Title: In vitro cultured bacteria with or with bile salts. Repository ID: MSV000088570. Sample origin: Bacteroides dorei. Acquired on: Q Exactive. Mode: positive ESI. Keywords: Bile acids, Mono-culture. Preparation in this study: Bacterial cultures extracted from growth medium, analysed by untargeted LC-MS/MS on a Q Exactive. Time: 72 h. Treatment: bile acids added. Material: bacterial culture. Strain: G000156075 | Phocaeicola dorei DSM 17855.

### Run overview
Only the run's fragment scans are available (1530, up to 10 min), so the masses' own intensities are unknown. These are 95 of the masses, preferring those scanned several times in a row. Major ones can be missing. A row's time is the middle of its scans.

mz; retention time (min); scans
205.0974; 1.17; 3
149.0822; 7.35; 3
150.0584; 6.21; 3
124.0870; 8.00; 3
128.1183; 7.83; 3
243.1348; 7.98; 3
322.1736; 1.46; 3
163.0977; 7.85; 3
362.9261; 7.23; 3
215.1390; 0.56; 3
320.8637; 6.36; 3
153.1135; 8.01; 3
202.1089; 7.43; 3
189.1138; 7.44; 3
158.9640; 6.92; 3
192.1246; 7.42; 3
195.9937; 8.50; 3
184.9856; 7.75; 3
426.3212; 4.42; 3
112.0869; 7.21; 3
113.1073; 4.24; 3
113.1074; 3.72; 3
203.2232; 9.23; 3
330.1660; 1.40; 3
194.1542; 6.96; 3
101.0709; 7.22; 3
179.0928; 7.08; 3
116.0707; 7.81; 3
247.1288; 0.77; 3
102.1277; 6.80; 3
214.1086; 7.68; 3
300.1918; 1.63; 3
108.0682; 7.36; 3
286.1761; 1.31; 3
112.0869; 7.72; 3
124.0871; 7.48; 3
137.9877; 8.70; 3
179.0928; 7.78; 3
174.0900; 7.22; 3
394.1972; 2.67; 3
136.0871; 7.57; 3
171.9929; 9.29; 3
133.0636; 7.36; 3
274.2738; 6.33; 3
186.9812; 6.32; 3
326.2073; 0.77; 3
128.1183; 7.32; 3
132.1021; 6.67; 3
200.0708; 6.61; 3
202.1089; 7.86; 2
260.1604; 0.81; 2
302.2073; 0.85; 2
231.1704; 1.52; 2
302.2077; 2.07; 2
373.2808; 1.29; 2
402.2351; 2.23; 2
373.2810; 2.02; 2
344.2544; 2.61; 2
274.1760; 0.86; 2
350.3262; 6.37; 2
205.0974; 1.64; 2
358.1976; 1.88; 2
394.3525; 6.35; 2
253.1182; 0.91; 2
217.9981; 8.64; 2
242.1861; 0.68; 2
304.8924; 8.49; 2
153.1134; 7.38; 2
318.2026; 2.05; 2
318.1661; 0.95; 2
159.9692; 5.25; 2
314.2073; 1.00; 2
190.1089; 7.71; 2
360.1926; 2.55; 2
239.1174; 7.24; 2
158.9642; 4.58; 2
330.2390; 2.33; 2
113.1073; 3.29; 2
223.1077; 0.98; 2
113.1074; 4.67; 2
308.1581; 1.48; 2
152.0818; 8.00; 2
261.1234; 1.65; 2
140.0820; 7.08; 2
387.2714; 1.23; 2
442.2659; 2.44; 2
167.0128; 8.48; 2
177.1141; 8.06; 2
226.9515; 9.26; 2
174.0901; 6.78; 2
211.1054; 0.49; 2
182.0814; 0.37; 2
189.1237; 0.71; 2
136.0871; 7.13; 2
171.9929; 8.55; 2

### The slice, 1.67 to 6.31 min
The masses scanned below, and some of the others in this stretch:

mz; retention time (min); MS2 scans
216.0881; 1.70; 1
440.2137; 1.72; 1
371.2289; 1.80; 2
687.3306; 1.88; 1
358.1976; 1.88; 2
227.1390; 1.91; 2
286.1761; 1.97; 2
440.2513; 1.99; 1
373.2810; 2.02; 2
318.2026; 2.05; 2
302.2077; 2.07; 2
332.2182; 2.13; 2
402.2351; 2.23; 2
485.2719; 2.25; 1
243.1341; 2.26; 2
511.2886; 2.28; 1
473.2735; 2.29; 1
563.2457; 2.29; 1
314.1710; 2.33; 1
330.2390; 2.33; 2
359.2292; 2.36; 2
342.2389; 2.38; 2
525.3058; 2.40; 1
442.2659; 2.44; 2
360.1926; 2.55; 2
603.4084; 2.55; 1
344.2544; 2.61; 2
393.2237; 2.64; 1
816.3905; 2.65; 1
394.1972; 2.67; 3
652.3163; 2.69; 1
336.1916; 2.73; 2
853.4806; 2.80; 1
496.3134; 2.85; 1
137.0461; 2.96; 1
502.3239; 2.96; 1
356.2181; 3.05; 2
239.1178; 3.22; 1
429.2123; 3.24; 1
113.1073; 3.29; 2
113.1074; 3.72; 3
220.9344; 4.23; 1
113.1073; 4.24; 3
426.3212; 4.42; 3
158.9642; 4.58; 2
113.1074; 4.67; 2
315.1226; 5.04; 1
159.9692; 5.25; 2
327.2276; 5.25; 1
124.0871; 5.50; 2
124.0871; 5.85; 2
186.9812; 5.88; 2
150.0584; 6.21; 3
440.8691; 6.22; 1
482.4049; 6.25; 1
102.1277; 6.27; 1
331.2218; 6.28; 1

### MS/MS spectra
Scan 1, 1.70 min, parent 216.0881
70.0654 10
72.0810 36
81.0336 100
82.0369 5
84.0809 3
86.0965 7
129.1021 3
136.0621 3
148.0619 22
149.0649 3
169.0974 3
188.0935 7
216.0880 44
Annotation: The ion is C10H10N5O+.
Fragment ions:
216.0880 precursor
188.0935 C9H10N5+ (loss of CO)
148.0619 C6H6N5+ (loss of C4H4O)
81.0336 C5H5O+

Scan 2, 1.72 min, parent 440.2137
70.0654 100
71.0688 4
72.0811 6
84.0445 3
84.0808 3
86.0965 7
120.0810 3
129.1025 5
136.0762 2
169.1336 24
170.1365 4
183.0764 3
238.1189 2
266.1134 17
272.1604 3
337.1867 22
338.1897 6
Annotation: Likely formula C19H29N5O7 ([M+H]+, ion C19H30N5O7+). This scan alone may not settle the call.
Candidates for C19H29N5O7 [M+H]+, with the chance of each:
0.18 CC(C)C(NC(=O)C1CCCN1C(=O)CNC(=O)C1CCC(=O)N1)C(=O)NCC(=O)O (in silico)
0.82 not listed
Fragment ions:
337.1867 C16H25N4O4+
266.1134 C12H16N3O4+
169.1336 C9H17N2O+
129.1025 C6H13N2O+
86.0965 C5H12N+
72.0811 C4H10N+
70.0654 C4H8N+

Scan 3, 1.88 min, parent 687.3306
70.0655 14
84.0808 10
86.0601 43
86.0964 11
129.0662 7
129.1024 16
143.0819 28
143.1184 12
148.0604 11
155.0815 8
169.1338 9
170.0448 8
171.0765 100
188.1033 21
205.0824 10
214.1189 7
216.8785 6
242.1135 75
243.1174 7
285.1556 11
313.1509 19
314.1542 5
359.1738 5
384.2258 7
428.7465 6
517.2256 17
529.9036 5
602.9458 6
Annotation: By mass alone: 171.0765 C7H11N2O3+, 169.1338 C9H17N2O+, 155.0815 C7H11N2O2+, 148.0604 C5H10NO4+, 143.1184 C7H15N2O+, 143.0819 C6H11N2O2+, 129.1024 C6H13N2O+, 129.0662 C5H9N2O2+, 86.0964 C5H12N+, 86.0601 C4H8NO+, 84.0808 C5H10N+, 70.0655 C4H8N+.

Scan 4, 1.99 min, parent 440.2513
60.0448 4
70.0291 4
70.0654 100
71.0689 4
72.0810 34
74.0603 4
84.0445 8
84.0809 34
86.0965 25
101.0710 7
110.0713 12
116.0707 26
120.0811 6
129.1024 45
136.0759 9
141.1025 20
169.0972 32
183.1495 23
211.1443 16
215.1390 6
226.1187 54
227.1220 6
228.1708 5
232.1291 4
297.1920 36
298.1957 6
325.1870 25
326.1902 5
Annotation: By mass alone: 169.0972 C8H13N2O2+, 141.1025 C7H13N2O+, 136.0759 C8H10NO+, 129.1024 C6H13N2O+, 120.0811 C8H10N+, 116.0707 C5H10NO2+, 110.0713 C5H8N3+, 101.0710 C4H9N2O+, 86.0965 C5H12N+, 84.0809 C5H10N+, 84.0445 C4H6NO+, 72.0810 C4H10N+, 70.0654 C4H8N+. Often a marker: 86.0965 (leucine or isoleucine immonium), 84.0809 (lysine or pipecolate immonium), 70.0654 (proline immonium); isomers are possible.

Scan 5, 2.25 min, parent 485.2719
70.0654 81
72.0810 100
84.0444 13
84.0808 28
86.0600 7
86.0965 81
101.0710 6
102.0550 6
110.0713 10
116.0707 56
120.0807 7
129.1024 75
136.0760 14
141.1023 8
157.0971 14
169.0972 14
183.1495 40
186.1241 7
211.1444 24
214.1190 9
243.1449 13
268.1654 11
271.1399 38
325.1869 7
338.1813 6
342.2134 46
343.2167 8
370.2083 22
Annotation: Likely formula C21H36N6O7 ([M+H]+, ion C21H37N6O7+). This scan alone may not settle the call.
Candidates for C21H36N6O7 [M+H]+, with the chance of each:
0.13 CC(C)C(NC(=O)CN)C(=O)NCC(=O)NC(C(=O)N1CCCC1C(=O)NCC(=O)O)C(C)C (in silico)
0.87 not listed
Fragment ions:
370.2083 C16H28N5O5+
342.2134 C15H28N5O4+
325.1869 C15H25N4O4+
271.1399 C11H19N4O4+
268.1654 C13H22N3O3+
243.1449 C10H19N4O3+
214.1190 C9H16N3O3+
211.1444 C11H19N2O2+
186.1241 C8H16N3O2+
183.1495 C10H19N2O+
169.0972 C8H13N2O2+
157.0971 C7H13N2O2+
141.1023 C7H13N2O+
136.0760 C8H10NO+
129.1024 C6H13N2O+
120.0807 C8H10N+
116.0707 C5H10NO2+
110.0713 C5H8N3+
102.0550 C4H8NO2+
101.0710 C4H9N2O+
86.0965 C5H12N+
86.0600 C4H8NO+
84.0808 C5H10N+
84.0444 C4H6NO+
72.0810 C4H10N+
70.0654 C4H8N+

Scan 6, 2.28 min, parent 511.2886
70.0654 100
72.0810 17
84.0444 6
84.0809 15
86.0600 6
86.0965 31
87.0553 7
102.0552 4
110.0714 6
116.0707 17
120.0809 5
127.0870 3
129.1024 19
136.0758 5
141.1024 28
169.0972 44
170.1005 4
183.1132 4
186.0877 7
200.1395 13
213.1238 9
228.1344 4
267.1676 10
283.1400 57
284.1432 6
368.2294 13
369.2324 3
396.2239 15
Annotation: Likely formula C23H38N6O7 ([M+H]+, ion C23H39N6O7+).
Candidates for C23H38N6O7 [M+H]+, with the chance of each:
0.10 CCC(C)C(NC(=O)C(CC(N)=O)NC(=O)C(C)NC(=O)C1CCCN1)C(=O)N1CCCC1C(=O)O (in silico)
0.90 not listed
Fragment ions:
396.2239 C18H30N5O5+
368.2294 C17H30N5O4+
283.1400 C12H19N4O4+
228.1344 C10H18N3O3+
213.1238 C10H17N2O3+
200.1395 C9H18N3O2+
186.0877 C7H12N3O3+
183.1132 C9H15N2O2+
169.0972 C8H13N2O2+
141.1024 C7H13N2O+
136.0758 C8H10NO+
129.1024 C6H13N2O+
120.0809 C8H10N+
116.0707 C5H10NO2+
110.0714 C5H8N3+
87.0553 C3H7N2O+
86.0965 C5H12N+
86.0600 C4H8NO+
84.0809 C5H10N+
84.0444 C4H6NO+
72.0810 C4H10N+
70.0654 C4H8N+

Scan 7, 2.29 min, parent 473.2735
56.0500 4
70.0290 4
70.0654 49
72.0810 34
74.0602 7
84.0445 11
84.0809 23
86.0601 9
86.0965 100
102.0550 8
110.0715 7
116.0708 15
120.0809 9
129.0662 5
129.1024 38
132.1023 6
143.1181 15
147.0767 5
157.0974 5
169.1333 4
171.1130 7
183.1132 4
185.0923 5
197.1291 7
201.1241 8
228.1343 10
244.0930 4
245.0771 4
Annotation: By mass alone: 171.1130 C8H15N2O2+, 157.0974 C7H13N2O2+, 147.0767 C5H11N2O3+, 143.1181 C7H15N2O+, 132.1023 C6H14NO2+, 129.1024 C6H13N2O+, 120.0809 C8H10N+, 116.0708 C5H10NO2+, 110.0715 C5H8N3+, 102.0550 C4H8NO2+, 86.0965 C5H12N+, 86.0601 C4H8NO+, 84.0809 C5H10N+, 84.0445 C4H6NO+, 74.0602 C3H8NO+, 72.0810 C4H10N+, 70.0654 C4H8N+. Often a marker: 86.0965 (leucine or isoleucine immonium), 84.0809 (lysine or pipecolate immonium), 70.0654 (proline immonium); isomers are possible.

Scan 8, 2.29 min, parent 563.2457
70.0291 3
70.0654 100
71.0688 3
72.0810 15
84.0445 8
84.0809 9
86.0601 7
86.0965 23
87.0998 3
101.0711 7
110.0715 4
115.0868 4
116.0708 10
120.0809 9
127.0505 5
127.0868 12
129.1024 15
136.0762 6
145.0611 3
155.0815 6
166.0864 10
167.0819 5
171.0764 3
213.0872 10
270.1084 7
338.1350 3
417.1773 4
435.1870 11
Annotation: By mass alone: 155.0815 C7H11N2O2+, 136.0762 C8H10NO+, 129.1024 C6H13N2O+, 127.0868 C6H11N2O+, 120.0809 C8H10N+, 116.0708 C5H10NO2+, 101.0711 C4H9N2O+, 86.0965 C5H12N+, 86.0601 C4H8NO+, 84.0809 C5H10N+, 84.0445 C4H6NO+, 72.0810 C4H10N+, 70.0654 C4H8N+. Often a marker: 86.0965 (leucine or isoleucine immonium), 70.0654 (proline immonium); isomers are possible. Candidate ion formulas, none certain: C25H35N6O9+ 0.25.

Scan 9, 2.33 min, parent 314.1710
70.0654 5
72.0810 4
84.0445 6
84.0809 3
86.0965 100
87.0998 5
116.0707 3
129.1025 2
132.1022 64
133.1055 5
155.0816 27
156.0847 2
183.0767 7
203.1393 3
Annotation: Likely formula C14H23N3O5 ([M+H]+, ion C14H24N3O5+).
Candidates for C14H23N3O5 [M+H]+, with the chance of each:
0.08 CCC(C)C(NC(=O)C(C)NC(=O)C1CCC(=O)N1)C(=O)O (in silico)
0.03 CC(C)CC(NC(=O)C(C)NC(=O)C1CCC(=O)N1)C(=O)O (in silico)
0.89 not listed
Fragment ions:
183.0767 C8H11N2O3+
155.0816 C7H11N2O2+
132.1022 C6H14NO2+
86.0965 C5H12N+
84.0445 C4H6NO+
72.0810 C4H10N+
70.0654 C4H8N+

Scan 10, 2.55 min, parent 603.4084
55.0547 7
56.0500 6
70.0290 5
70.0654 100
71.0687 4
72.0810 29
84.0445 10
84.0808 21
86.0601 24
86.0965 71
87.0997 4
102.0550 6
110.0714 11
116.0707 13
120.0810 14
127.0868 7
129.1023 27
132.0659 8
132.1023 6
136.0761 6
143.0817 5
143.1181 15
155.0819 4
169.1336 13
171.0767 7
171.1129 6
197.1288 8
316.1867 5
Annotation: By mass alone: 171.1129 C8H15N2O2+, 171.0767 C7H11N2O3+, 169.1336 C9H17N2O+, 143.1181 C7H15N2O+, 136.0761 C8H10NO+, 132.1023 C6H14NO2+, 132.0659 C5H10NO3+, 129.1023 C6H13N2O+, 127.0868 C6H11N2O+, 120.0810 C8H10N+, 116.0707 C5H10NO2+, 110.0714 C5H8N3+, 102.0550 C4H8NO2+, 86.0965 C5H12N+, 86.0601 C4H8NO+, 84.0808 C5H10N+, 84.0445 C4H6NO+, 72.0810 C4H10N+, 70.0654 C4H8N+, 70.0290 C3H4NO+, 56.0500 C3H6N+, 55.0547 C4H7+. Often a marker: 86.0965 (leucine or isoleucine immonium), 84.0808 (lysine or pipecolate immonium), 70.0654 (proline immonium); isomers are possible. Candidate ion formulas, none certain: C28H55N6O8+ 0.36.

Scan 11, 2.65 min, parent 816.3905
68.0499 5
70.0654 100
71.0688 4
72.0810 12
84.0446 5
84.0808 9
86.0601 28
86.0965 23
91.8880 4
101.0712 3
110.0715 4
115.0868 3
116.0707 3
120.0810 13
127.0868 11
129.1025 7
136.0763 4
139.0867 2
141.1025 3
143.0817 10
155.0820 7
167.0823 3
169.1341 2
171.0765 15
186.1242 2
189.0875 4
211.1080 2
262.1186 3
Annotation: By mass alone: 171.0765 C7H11N2O3+, 155.0820 C7H11N2O2+, 143.0817 C6H11N2O2+, 129.1025 C6H13N2O+, 127.0868 C6H11N2O+, 120.0810 C8H10N+, 86.0965 C5H12N+, 86.0601 C4H8NO+, 84.0808 C5H10N+, 72.0810 C4H10N+, 70.0654 C4H8N+. Often a marker: 86.0965 (leucine or isoleucine immonium), 70.0654 (proline immonium); isomers are possible.

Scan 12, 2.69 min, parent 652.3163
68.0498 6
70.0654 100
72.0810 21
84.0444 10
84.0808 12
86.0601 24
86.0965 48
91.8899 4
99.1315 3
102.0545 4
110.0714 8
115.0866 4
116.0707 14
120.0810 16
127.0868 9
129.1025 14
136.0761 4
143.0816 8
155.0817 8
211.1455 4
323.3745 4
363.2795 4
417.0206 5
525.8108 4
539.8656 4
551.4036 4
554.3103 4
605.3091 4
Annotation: Tentative composition C34H46N5O6S+.
Fragment ions:
155.0817 C7H11N2O2+
143.0816 C6H11N2O2+
136.0761 C8H10NO+
129.1025 C6H13N2O+
127.0868 C6H11N2O+
120.0810 C8H10N+
116.0707 C5H10NO2+
115.0866 C5H11N2O+
110.0714 C5H8N3+
86.0965 C5H12N+
86.0601 C4H8NO+
84.0808 C5H10N+
84.0444 C4H6NO+
72.0810 C4H10N+
70.0654 C4H8N+
68.0498 C4H6N+

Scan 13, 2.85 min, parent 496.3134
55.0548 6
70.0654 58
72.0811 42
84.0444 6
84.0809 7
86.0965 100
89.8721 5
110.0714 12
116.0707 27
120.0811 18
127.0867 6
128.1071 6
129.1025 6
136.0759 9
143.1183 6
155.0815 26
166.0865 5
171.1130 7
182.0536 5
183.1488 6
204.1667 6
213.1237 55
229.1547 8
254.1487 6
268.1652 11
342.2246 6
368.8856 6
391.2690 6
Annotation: Tentative composition C24H42N5O6+.
Fragment ions:
268.1652 C13H22N3O3+
229.1547 C11H21N2O3+
213.1237 C10H17N2O3+
183.1488 C10H19N2O+
171.1130 C8H15N2O2+
166.0865 C9H12NO2+
155.0815 C7H11N2O2+
143.1183 C7H15N2O+
136.0759 C8H10NO+
129.1025 C6H13N2O+
128.1071 C7H14NO+
127.0867 C6H11N2O+
120.0811 C8H10N+
116.0707 C5H10NO2+
110.0714 C5H8N3+
86.0965 C5H12N+
84.0809 C5H10N+
84.0444 C4H6NO+
72.0811 C4H10N+
70.0654 C4H8N+
55.0548 C4H7+

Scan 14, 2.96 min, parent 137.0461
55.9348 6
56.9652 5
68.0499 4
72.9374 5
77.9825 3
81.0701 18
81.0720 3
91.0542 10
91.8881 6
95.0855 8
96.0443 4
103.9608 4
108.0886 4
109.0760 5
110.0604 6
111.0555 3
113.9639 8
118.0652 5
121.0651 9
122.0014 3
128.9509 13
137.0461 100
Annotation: By mass alone: 96.0443 C5H6NO+, 91.0542 C7H7+, 68.0499 C4H6N+. Often a marker: 91.0542 (benzyl or tropylium); isomers are possible.

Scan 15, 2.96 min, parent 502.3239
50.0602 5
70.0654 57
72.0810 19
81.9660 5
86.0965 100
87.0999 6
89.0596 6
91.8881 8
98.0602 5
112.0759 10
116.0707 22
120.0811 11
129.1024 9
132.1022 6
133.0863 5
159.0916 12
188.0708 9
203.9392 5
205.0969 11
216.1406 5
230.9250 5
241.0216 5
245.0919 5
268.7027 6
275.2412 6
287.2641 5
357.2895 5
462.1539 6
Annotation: Likely formula C23H43N5O7 ([M+H]+, ion C23H44N5O7+). This scan alone may not settle the call.
Fragment ions:
245.0919 C13H13N2O3+
205.0969 C11H13N2O2+
188.0708 C11H10NO2+
159.0916 C10H11N2+
133.0863 C6H13O3+
132.1022 C6H14NO2+
129.1024 C6H13N2O+
120.0811 C8H10N+
116.0707 C5H10NO2+
112.0759 C6H10NO+
98.0602 C5H8NO+
89.0596 C4H9O2+
86.0965 C5H12N+
72.0810 C4H10N+
70.0654 C4H8N+

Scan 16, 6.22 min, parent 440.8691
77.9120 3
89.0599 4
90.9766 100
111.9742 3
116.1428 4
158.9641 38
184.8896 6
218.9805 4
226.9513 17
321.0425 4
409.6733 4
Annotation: Reads as inorganic or metal-containing ion.

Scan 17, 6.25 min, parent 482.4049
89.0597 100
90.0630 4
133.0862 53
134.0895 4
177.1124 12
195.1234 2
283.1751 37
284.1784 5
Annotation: Likely formula C25H52O7 ([M+NH4]+, ion C25H56NO7+).
Candidates for C25H52O7 [M+NH4]+, with the chance of each:
0.27 CCCCCCCCCCCCCOCCOCCOCCOCCOCCOCCO
0.08 CCCCCCCCCCCC(C)OCCOCCOCCOCCOCCOCCO (in silico)
0.65 not listed
Fragment ions:
283.1751 C12H27O7+

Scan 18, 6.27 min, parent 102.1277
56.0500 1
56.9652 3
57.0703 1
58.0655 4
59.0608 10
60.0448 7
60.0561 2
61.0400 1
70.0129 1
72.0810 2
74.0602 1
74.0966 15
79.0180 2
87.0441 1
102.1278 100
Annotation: Likely formula C6H15N ([M+H]+, ion C6H16N+).

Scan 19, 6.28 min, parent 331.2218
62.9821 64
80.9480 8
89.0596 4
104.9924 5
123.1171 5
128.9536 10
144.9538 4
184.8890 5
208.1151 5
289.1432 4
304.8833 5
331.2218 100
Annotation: By mass alone: 123.1171 C9H15+, 89.0596 C4H9O2+.

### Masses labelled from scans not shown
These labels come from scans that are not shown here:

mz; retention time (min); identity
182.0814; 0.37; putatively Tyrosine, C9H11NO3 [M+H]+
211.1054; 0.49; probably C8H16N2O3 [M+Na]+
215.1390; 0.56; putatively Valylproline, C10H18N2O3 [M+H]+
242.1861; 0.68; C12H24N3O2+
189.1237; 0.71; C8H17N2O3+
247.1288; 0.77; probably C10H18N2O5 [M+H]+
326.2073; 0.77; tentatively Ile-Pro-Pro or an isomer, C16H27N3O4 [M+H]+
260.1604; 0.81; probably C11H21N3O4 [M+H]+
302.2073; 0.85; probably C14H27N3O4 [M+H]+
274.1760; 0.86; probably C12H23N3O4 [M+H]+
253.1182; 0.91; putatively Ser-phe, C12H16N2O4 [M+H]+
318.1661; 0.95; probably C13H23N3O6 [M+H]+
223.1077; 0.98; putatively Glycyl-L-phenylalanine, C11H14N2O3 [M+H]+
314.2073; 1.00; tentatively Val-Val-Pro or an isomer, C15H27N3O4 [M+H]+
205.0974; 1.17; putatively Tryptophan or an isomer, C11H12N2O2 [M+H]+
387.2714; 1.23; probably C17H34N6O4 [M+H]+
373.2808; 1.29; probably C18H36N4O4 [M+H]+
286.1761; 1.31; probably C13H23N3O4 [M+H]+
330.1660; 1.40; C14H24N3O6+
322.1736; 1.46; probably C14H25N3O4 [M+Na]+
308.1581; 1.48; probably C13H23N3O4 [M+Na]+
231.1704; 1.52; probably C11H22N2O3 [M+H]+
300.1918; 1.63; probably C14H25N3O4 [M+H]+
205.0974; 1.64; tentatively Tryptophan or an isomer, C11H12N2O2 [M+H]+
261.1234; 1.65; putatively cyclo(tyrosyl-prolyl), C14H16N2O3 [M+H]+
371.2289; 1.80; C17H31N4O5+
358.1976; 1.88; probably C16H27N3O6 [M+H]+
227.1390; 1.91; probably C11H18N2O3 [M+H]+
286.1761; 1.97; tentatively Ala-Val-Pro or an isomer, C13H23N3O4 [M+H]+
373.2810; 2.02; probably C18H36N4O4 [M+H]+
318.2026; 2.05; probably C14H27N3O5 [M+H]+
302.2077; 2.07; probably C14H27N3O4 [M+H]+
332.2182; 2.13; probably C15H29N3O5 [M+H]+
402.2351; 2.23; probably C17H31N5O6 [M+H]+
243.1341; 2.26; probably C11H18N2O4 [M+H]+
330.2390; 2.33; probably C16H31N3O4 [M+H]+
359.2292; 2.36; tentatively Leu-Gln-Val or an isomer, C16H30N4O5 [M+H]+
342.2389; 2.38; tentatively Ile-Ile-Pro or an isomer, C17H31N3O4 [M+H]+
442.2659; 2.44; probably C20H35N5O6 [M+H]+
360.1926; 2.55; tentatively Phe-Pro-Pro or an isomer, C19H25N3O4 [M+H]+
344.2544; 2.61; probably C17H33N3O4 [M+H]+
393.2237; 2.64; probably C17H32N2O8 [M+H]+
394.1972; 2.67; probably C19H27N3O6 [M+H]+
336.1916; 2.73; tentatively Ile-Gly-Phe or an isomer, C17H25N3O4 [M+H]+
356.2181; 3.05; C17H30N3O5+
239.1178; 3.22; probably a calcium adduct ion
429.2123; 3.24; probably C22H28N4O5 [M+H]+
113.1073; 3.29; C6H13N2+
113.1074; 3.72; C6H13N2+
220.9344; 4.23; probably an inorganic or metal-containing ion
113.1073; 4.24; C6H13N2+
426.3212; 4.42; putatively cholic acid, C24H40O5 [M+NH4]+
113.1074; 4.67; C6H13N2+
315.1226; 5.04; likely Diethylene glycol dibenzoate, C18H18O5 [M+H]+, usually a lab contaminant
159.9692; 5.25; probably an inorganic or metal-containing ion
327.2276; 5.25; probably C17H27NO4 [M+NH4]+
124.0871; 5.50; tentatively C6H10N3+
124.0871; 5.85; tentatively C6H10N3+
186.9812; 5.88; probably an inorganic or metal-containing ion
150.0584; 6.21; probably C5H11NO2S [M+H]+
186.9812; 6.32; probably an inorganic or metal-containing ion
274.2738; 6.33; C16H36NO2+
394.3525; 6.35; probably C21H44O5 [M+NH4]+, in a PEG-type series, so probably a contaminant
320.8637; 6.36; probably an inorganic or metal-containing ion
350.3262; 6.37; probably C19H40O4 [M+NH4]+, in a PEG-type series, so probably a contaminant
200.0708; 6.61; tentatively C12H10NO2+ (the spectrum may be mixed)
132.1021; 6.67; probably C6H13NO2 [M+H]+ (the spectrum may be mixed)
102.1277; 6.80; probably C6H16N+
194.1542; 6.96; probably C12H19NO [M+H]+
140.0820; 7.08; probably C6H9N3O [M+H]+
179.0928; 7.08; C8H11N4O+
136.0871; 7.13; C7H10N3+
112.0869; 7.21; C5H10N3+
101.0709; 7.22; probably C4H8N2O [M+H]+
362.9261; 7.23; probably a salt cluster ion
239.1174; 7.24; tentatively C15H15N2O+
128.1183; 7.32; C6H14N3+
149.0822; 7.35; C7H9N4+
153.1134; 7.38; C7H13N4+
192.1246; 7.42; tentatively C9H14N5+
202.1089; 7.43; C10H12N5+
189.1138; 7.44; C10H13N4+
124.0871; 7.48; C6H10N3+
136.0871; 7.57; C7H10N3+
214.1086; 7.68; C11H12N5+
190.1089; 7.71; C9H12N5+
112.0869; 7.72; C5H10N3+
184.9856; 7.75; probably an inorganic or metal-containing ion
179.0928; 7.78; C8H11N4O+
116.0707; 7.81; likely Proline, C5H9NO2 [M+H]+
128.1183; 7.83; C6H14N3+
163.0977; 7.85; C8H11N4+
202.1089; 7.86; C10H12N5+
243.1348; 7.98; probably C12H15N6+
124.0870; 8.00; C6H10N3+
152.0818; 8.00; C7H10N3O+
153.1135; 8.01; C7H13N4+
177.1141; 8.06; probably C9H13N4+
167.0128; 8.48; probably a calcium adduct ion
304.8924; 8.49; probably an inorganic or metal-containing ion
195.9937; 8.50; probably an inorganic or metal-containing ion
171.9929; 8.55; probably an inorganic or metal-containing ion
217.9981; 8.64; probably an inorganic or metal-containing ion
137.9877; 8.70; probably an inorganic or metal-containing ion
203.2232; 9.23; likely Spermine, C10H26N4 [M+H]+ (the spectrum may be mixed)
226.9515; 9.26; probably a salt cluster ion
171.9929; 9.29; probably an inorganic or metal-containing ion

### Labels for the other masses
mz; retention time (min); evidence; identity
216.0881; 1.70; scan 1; C10H10N5O+
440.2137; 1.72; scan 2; probably C19H29N5O7 [M+H]+
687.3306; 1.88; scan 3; unassigned
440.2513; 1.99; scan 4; unassigned
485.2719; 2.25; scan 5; probably C21H36N6O7 [M+H]+
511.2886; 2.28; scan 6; probably C23H38N6O7 [M+H]+
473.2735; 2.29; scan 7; unassigned
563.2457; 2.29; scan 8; unassigned
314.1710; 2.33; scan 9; probably C14H23N3O5 [M+H]+
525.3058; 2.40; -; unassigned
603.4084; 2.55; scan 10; unassigned
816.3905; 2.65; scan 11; unassigned
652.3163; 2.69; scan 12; tentatively C34H46N5O6S+
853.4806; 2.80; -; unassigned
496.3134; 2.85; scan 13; tentatively C24H42N5O6+
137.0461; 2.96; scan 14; unassigned
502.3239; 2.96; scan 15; probably C23H43N5O7 [M+H]+
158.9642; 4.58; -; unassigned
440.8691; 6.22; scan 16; probably an inorganic or metal-containing ion
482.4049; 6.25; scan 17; probably C25H52O7 [M+NH4]+, in a PEG-type series, so probably a contaminant
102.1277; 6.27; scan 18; probably C6H15N [M+H]+
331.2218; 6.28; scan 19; unassigned
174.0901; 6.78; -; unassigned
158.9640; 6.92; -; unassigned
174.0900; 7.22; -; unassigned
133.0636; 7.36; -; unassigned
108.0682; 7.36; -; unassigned